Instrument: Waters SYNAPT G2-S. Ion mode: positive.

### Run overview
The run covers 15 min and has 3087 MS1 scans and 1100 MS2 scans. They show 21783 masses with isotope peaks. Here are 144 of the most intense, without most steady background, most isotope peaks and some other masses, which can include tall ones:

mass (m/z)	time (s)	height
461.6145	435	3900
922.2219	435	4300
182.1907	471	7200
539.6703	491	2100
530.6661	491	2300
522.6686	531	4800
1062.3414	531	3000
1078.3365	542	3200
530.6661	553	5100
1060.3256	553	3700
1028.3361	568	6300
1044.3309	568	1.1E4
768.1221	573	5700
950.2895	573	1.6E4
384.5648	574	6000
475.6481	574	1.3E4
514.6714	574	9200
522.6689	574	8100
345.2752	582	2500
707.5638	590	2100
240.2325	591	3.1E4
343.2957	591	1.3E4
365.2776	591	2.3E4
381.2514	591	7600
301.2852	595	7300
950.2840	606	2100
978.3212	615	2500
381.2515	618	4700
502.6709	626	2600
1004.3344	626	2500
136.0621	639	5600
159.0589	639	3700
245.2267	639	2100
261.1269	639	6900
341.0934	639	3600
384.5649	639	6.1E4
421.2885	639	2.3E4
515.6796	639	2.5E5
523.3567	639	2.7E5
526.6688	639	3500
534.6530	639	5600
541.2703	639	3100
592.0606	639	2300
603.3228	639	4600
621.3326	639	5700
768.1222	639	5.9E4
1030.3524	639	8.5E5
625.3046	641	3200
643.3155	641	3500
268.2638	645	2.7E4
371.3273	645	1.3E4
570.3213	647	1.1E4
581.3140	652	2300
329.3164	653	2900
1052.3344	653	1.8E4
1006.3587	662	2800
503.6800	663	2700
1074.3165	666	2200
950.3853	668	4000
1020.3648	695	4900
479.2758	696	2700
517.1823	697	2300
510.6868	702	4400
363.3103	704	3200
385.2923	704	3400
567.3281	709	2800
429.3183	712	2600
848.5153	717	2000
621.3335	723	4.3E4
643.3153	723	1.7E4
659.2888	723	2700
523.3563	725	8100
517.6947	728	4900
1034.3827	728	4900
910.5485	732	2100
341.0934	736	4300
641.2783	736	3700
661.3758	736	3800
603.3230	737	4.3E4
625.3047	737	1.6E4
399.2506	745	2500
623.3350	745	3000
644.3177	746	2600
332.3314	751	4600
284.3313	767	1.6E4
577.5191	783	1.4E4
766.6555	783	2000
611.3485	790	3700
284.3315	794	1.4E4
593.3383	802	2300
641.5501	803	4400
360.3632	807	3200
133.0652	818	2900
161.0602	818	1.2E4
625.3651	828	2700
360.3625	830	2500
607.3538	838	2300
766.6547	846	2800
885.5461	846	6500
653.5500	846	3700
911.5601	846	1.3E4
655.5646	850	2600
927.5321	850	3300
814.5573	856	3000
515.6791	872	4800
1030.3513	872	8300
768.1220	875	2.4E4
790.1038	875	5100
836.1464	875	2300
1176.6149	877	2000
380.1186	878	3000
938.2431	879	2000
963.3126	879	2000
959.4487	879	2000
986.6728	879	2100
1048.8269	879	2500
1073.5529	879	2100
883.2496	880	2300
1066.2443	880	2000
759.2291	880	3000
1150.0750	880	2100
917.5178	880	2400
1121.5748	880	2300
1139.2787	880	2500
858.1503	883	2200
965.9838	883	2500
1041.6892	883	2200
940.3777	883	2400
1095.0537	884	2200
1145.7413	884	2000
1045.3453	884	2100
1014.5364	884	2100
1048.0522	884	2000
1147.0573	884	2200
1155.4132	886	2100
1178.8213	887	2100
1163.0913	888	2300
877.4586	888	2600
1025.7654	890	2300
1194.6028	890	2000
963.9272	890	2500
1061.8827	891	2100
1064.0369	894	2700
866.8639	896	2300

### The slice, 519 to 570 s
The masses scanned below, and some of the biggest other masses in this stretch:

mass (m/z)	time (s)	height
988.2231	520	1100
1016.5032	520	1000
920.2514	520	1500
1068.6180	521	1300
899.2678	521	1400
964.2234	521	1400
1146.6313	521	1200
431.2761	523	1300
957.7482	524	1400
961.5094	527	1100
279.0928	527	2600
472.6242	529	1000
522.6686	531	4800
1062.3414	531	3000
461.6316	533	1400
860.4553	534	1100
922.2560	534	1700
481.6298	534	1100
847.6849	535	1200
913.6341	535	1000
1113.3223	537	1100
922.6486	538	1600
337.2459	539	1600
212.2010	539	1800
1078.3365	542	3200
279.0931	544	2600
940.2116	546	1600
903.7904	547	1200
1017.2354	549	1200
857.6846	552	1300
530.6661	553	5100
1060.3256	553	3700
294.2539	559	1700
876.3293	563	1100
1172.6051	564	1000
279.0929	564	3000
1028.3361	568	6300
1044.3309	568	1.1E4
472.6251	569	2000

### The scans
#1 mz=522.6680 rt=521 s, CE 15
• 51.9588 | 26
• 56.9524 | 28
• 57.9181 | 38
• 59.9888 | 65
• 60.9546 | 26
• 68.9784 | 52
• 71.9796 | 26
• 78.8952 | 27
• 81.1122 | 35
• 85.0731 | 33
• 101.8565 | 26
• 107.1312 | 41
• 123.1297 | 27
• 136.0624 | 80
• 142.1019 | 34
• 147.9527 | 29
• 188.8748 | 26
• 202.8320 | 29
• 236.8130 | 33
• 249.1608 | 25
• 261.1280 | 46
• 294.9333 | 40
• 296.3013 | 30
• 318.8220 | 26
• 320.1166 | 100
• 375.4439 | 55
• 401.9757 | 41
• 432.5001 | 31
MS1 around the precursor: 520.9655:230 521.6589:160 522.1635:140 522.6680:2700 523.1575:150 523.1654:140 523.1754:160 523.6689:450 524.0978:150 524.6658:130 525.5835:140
Likely multiply charged ion. Another ion of the same compound would help confirm this.

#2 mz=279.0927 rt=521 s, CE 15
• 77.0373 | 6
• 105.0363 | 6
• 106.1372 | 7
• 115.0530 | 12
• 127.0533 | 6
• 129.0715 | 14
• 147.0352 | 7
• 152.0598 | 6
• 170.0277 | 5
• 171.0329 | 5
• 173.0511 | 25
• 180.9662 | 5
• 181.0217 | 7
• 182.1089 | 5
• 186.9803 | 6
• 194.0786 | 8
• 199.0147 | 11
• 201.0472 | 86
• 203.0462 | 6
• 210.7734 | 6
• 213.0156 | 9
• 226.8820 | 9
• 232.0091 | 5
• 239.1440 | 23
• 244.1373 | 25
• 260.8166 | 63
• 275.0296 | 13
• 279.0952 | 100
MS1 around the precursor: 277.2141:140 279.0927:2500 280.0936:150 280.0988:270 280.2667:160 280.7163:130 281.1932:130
[M+H]+ of C18H15OP; best candidate, uncertain: Triphenylphosphine oxide, O=P(c1ccccc1)(c1ccccc1)c1ccccc1.

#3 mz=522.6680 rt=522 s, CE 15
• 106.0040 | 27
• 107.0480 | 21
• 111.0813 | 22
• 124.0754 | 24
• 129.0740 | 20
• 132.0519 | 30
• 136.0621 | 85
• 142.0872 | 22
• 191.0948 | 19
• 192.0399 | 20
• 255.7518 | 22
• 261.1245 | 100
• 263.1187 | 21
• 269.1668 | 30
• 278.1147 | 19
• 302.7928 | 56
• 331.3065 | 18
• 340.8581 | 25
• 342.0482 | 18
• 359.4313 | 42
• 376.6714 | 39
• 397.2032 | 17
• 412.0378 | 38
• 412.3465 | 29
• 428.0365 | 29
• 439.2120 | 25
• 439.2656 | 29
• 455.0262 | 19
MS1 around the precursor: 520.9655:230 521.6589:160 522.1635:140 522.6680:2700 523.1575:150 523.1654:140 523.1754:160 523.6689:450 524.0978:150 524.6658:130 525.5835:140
Likely multiply charged ion. Another ion of the same compound would help confirm this.

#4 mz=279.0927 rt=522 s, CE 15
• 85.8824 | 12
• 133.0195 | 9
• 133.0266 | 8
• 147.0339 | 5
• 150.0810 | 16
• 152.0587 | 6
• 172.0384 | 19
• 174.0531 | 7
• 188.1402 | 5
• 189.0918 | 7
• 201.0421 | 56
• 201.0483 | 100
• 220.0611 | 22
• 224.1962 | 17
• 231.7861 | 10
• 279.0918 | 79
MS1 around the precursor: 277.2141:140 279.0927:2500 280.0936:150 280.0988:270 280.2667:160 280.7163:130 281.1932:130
The ion is C18H16OP+. This scan alone may not settle the call.

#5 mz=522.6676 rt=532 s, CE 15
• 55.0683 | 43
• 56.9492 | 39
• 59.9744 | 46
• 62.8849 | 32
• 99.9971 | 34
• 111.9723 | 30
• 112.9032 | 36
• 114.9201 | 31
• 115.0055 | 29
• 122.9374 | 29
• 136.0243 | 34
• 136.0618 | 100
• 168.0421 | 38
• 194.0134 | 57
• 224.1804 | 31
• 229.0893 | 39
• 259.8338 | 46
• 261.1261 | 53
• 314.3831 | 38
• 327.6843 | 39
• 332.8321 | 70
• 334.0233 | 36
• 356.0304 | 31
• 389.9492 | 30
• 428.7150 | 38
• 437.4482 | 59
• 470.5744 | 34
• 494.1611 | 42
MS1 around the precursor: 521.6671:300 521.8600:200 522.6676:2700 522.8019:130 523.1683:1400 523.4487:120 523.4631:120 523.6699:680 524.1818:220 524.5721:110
Likely multiply charged ion. Another ion of the same compound would help confirm this.

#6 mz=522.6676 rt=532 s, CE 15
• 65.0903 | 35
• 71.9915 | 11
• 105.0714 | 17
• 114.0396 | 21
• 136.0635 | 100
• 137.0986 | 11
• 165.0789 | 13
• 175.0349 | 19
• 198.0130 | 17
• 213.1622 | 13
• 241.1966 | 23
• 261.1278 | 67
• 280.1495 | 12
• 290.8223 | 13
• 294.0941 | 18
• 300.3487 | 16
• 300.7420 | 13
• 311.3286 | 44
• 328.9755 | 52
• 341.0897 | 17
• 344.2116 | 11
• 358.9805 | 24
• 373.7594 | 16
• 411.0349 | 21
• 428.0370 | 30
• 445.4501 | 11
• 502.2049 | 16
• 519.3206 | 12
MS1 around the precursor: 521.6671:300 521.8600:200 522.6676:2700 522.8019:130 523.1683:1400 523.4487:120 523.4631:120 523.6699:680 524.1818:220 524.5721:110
Likely multiply charged ion. Another ion of the same compound would help confirm this.

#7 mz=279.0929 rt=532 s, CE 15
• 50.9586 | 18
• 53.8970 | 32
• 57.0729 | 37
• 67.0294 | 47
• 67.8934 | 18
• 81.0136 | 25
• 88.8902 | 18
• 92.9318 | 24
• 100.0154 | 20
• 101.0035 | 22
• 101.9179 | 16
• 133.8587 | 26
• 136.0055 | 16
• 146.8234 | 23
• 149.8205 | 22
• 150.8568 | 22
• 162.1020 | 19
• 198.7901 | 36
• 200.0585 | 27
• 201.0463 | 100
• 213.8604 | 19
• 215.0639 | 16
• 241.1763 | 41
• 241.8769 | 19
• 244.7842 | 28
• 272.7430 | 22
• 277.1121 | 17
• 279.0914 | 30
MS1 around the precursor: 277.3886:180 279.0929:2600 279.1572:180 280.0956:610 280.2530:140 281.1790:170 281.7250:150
The ion is C18H16OP+. This scan alone may not settle the call. Some main peaks are unassigned, so the spectrum may be mixed.

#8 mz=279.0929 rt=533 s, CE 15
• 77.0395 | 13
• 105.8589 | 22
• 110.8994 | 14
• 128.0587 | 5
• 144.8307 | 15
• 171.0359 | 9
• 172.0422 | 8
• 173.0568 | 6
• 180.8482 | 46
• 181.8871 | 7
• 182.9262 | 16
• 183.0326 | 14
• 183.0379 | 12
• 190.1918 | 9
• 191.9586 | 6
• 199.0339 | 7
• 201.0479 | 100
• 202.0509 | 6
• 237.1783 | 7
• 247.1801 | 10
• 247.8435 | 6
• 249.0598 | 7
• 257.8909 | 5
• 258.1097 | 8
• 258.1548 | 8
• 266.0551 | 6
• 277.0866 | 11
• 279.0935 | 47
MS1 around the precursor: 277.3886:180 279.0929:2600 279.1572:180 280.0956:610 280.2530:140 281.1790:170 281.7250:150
[M+H]+ of C18H15OP; best candidate, uncertain: Triphenylphosphine oxide, O=P(c1ccccc1)(c1ccccc1)c1ccccc1.

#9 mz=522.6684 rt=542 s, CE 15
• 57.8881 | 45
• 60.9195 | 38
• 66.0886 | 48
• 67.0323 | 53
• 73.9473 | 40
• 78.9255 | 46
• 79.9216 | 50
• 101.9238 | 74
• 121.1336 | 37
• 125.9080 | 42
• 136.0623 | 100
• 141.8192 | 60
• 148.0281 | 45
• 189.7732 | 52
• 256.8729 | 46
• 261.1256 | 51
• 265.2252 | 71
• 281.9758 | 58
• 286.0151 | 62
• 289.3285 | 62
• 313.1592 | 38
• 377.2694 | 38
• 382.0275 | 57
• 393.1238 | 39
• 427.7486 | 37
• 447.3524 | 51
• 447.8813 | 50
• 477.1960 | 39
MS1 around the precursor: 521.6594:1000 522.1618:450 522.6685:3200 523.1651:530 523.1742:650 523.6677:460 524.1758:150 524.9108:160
Likely multiply charged ion. Another ion of the same compound would help confirm this.

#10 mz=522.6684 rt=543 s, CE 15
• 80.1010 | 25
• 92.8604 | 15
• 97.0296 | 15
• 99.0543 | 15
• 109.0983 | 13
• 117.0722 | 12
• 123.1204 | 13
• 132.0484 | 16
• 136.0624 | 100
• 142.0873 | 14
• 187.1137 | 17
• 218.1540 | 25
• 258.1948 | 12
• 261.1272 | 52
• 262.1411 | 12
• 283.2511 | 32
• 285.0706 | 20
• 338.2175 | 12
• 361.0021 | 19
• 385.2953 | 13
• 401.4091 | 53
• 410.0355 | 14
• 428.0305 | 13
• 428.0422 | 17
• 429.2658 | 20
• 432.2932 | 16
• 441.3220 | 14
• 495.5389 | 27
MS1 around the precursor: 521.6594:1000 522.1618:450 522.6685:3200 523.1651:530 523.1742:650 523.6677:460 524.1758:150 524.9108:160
Likely multiply charged ion. Another ion of the same compound would help confirm this.

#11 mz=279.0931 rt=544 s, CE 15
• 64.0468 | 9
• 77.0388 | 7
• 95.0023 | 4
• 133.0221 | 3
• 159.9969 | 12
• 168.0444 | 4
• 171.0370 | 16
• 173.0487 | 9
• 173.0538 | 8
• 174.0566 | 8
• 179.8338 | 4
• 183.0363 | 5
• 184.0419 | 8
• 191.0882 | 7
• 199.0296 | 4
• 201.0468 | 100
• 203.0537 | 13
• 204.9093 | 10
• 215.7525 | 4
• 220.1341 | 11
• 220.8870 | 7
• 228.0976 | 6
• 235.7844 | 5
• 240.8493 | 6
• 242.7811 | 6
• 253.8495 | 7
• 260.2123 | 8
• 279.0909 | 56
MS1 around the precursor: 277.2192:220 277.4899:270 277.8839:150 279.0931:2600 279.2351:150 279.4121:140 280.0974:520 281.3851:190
[M+H]+ of C18H15OP; best candidate, uncertain: Triphenylphosphine oxide, O=P(c1ccccc1)(c1ccccc1)c1ccccc1.
Candidates for C18H15OP [M+H]+, with the chance of each:
Triphenylphosphine oxide, O=P(c1ccccc1)(c1ccccc1)c1ccccc1: 62%
something else: 38%
Annotated peaks:
199.0296: C12H8OP+ loss of C6H8
201.0468: C12H10OP+ loss of C6H6
279.0909: C18H16OP+ precursor

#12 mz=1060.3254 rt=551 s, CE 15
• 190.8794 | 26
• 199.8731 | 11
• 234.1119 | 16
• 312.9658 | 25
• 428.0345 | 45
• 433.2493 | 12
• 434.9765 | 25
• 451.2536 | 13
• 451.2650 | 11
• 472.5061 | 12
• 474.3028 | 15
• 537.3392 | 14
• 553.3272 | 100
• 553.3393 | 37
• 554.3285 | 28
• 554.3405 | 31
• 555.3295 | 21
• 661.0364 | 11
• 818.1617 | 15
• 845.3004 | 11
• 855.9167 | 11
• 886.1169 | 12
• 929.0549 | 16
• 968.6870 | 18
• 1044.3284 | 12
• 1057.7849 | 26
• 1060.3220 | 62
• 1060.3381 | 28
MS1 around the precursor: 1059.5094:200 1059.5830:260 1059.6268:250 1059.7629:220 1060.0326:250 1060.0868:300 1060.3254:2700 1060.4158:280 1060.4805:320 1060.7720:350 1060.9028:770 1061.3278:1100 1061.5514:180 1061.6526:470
Best ion formula, uncertain: C39H65N7O19P3S+. The spectrum may be mixed.

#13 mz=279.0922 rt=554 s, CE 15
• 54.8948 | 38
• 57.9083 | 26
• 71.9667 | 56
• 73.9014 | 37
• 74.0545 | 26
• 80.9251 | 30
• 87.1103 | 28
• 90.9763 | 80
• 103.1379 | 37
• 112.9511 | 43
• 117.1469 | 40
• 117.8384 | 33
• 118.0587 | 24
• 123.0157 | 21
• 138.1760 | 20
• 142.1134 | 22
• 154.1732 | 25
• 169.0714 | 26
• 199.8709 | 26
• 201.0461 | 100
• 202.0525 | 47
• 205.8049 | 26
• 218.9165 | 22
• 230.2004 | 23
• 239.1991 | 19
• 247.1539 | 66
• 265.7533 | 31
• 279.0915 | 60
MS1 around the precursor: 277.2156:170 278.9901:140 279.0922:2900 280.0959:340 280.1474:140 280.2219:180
The ion is C18H16OP+. This scan alone may not settle the call. Some main peaks are unassigned, so the spectrum may be mixed.

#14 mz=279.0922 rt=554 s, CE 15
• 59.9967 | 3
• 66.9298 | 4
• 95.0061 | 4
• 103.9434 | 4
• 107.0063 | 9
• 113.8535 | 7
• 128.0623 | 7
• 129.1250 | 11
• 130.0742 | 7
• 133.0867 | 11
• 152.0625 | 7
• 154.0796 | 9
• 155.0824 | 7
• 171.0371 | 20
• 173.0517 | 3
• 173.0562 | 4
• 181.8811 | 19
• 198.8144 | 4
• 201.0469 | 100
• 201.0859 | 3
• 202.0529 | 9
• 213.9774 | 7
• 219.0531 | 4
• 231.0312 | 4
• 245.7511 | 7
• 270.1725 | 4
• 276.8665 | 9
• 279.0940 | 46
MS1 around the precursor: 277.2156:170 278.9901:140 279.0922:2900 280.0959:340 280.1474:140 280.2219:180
[M+H]+ of C18H15OP; best candidate, uncertain: Triphenylphosphine oxide, O=P(c1ccccc1)(c1ccccc1)c1ccccc1.
Candidates for C18H15OP [M+H]+, with the chance of each:
Triphenylphosphine oxide, O=P(c1ccccc1)(c1ccccc1)c1ccccc1: 62%
something else: 38%
Annotated peaks:
201.0469: C12H10OP+ loss of C6H6
279.0940: C18H16OP+ precursor

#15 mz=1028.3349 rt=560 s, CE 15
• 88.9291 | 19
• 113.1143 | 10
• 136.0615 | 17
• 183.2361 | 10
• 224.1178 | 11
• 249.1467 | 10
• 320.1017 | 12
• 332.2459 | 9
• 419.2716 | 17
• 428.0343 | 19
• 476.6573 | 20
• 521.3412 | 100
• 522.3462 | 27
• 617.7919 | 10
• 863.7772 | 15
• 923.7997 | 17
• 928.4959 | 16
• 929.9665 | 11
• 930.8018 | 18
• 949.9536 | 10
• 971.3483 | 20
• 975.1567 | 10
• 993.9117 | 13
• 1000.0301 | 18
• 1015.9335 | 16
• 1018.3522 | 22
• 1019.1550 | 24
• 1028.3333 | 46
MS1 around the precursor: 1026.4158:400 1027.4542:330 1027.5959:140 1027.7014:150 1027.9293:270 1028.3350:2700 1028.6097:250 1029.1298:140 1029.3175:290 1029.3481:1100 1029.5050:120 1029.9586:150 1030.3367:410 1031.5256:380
Best ion formula, uncertain: C39H65N7O17P3S+. Some main peaks are unassigned, so the spectrum may be mixed.

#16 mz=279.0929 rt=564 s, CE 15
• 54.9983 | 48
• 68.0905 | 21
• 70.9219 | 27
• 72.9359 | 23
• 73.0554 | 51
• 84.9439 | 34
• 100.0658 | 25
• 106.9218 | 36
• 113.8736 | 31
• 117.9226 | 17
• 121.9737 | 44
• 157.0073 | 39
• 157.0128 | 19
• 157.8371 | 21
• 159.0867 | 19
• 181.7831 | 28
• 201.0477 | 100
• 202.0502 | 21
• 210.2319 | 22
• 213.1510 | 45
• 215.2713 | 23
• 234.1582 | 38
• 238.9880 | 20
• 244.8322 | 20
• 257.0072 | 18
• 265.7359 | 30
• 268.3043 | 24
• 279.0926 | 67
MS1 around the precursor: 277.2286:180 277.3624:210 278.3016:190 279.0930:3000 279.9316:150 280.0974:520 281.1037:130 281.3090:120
The ion is C18H16OP+. This scan alone may not settle the call. Some main peaks are unassigned, so the spectrum may be mixed.

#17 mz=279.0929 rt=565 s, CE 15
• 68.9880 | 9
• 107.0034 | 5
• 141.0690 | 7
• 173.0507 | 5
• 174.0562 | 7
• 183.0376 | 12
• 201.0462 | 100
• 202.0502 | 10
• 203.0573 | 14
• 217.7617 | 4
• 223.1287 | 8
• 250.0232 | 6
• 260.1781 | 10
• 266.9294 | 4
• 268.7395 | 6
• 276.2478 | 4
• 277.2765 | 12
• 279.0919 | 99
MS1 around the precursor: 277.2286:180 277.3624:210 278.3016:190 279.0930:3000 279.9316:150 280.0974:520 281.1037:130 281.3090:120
Triphenylphosphine oxide, O=P(c1ccccc1)(c1ccccc1)c1ccccc1; C18H15OP, [M+H]+. No standard was run.
Candidates for C18H15OP [M+H]+, with the chance of each:
Triphenylphosphine oxide, O=P(c1ccccc1)(c1ccccc1)c1ccccc1: 100%
something else: 0%
Annotated peaks:
201.0462: C12H10OP+ from *P(=O)(c1ccccc1)c1ccccc1
279.0919: C18H16OP+ precursor

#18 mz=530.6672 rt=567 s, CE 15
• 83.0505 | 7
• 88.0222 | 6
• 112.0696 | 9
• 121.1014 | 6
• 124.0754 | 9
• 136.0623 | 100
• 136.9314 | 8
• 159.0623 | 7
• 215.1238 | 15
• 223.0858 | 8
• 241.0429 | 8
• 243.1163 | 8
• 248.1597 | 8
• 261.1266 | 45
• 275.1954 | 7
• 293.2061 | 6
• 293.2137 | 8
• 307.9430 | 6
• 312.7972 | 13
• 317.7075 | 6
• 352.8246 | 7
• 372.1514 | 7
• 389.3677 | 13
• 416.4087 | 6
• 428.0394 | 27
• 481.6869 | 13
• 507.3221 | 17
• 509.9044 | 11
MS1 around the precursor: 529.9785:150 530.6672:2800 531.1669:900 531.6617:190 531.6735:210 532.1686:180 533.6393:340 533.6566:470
Not annotated.

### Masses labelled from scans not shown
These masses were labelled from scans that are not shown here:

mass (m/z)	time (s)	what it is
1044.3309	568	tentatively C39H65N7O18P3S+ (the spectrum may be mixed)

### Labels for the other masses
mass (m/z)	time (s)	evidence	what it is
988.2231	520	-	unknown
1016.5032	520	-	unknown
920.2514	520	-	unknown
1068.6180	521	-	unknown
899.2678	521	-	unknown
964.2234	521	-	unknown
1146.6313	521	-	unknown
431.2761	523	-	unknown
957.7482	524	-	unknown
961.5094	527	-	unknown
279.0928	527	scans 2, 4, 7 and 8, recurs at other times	tentatively Triphenylphosphine oxide, C18H15OP [M+H]+, usually a lab contaminant (perhaps background, or a peak's tail)
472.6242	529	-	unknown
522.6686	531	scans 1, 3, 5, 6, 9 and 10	probably a multiply charged ion
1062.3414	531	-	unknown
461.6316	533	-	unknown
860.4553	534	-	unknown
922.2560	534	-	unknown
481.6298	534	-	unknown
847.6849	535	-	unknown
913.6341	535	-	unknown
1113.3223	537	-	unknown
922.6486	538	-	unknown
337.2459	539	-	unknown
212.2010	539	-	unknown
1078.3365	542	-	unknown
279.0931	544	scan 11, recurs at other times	tentatively Triphenylphosphine oxide, C18H15OP [M+H]+, usually a lab contaminant (perhaps background, or a peak's tail)
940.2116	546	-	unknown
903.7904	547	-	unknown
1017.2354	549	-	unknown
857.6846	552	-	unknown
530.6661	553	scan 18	unknown
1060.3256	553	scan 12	tentatively C39H65N7O19P3S+ (the spectrum may be mixed)
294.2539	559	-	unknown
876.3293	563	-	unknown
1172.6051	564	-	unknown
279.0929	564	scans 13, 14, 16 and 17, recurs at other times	Triphenylphosphine oxide, C18H15OP [M+H]+, usually a lab contaminant (perhaps background, or a peak's tail)
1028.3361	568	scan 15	tentatively C39H65N7O17P3S+ (the spectrum may be mixed)
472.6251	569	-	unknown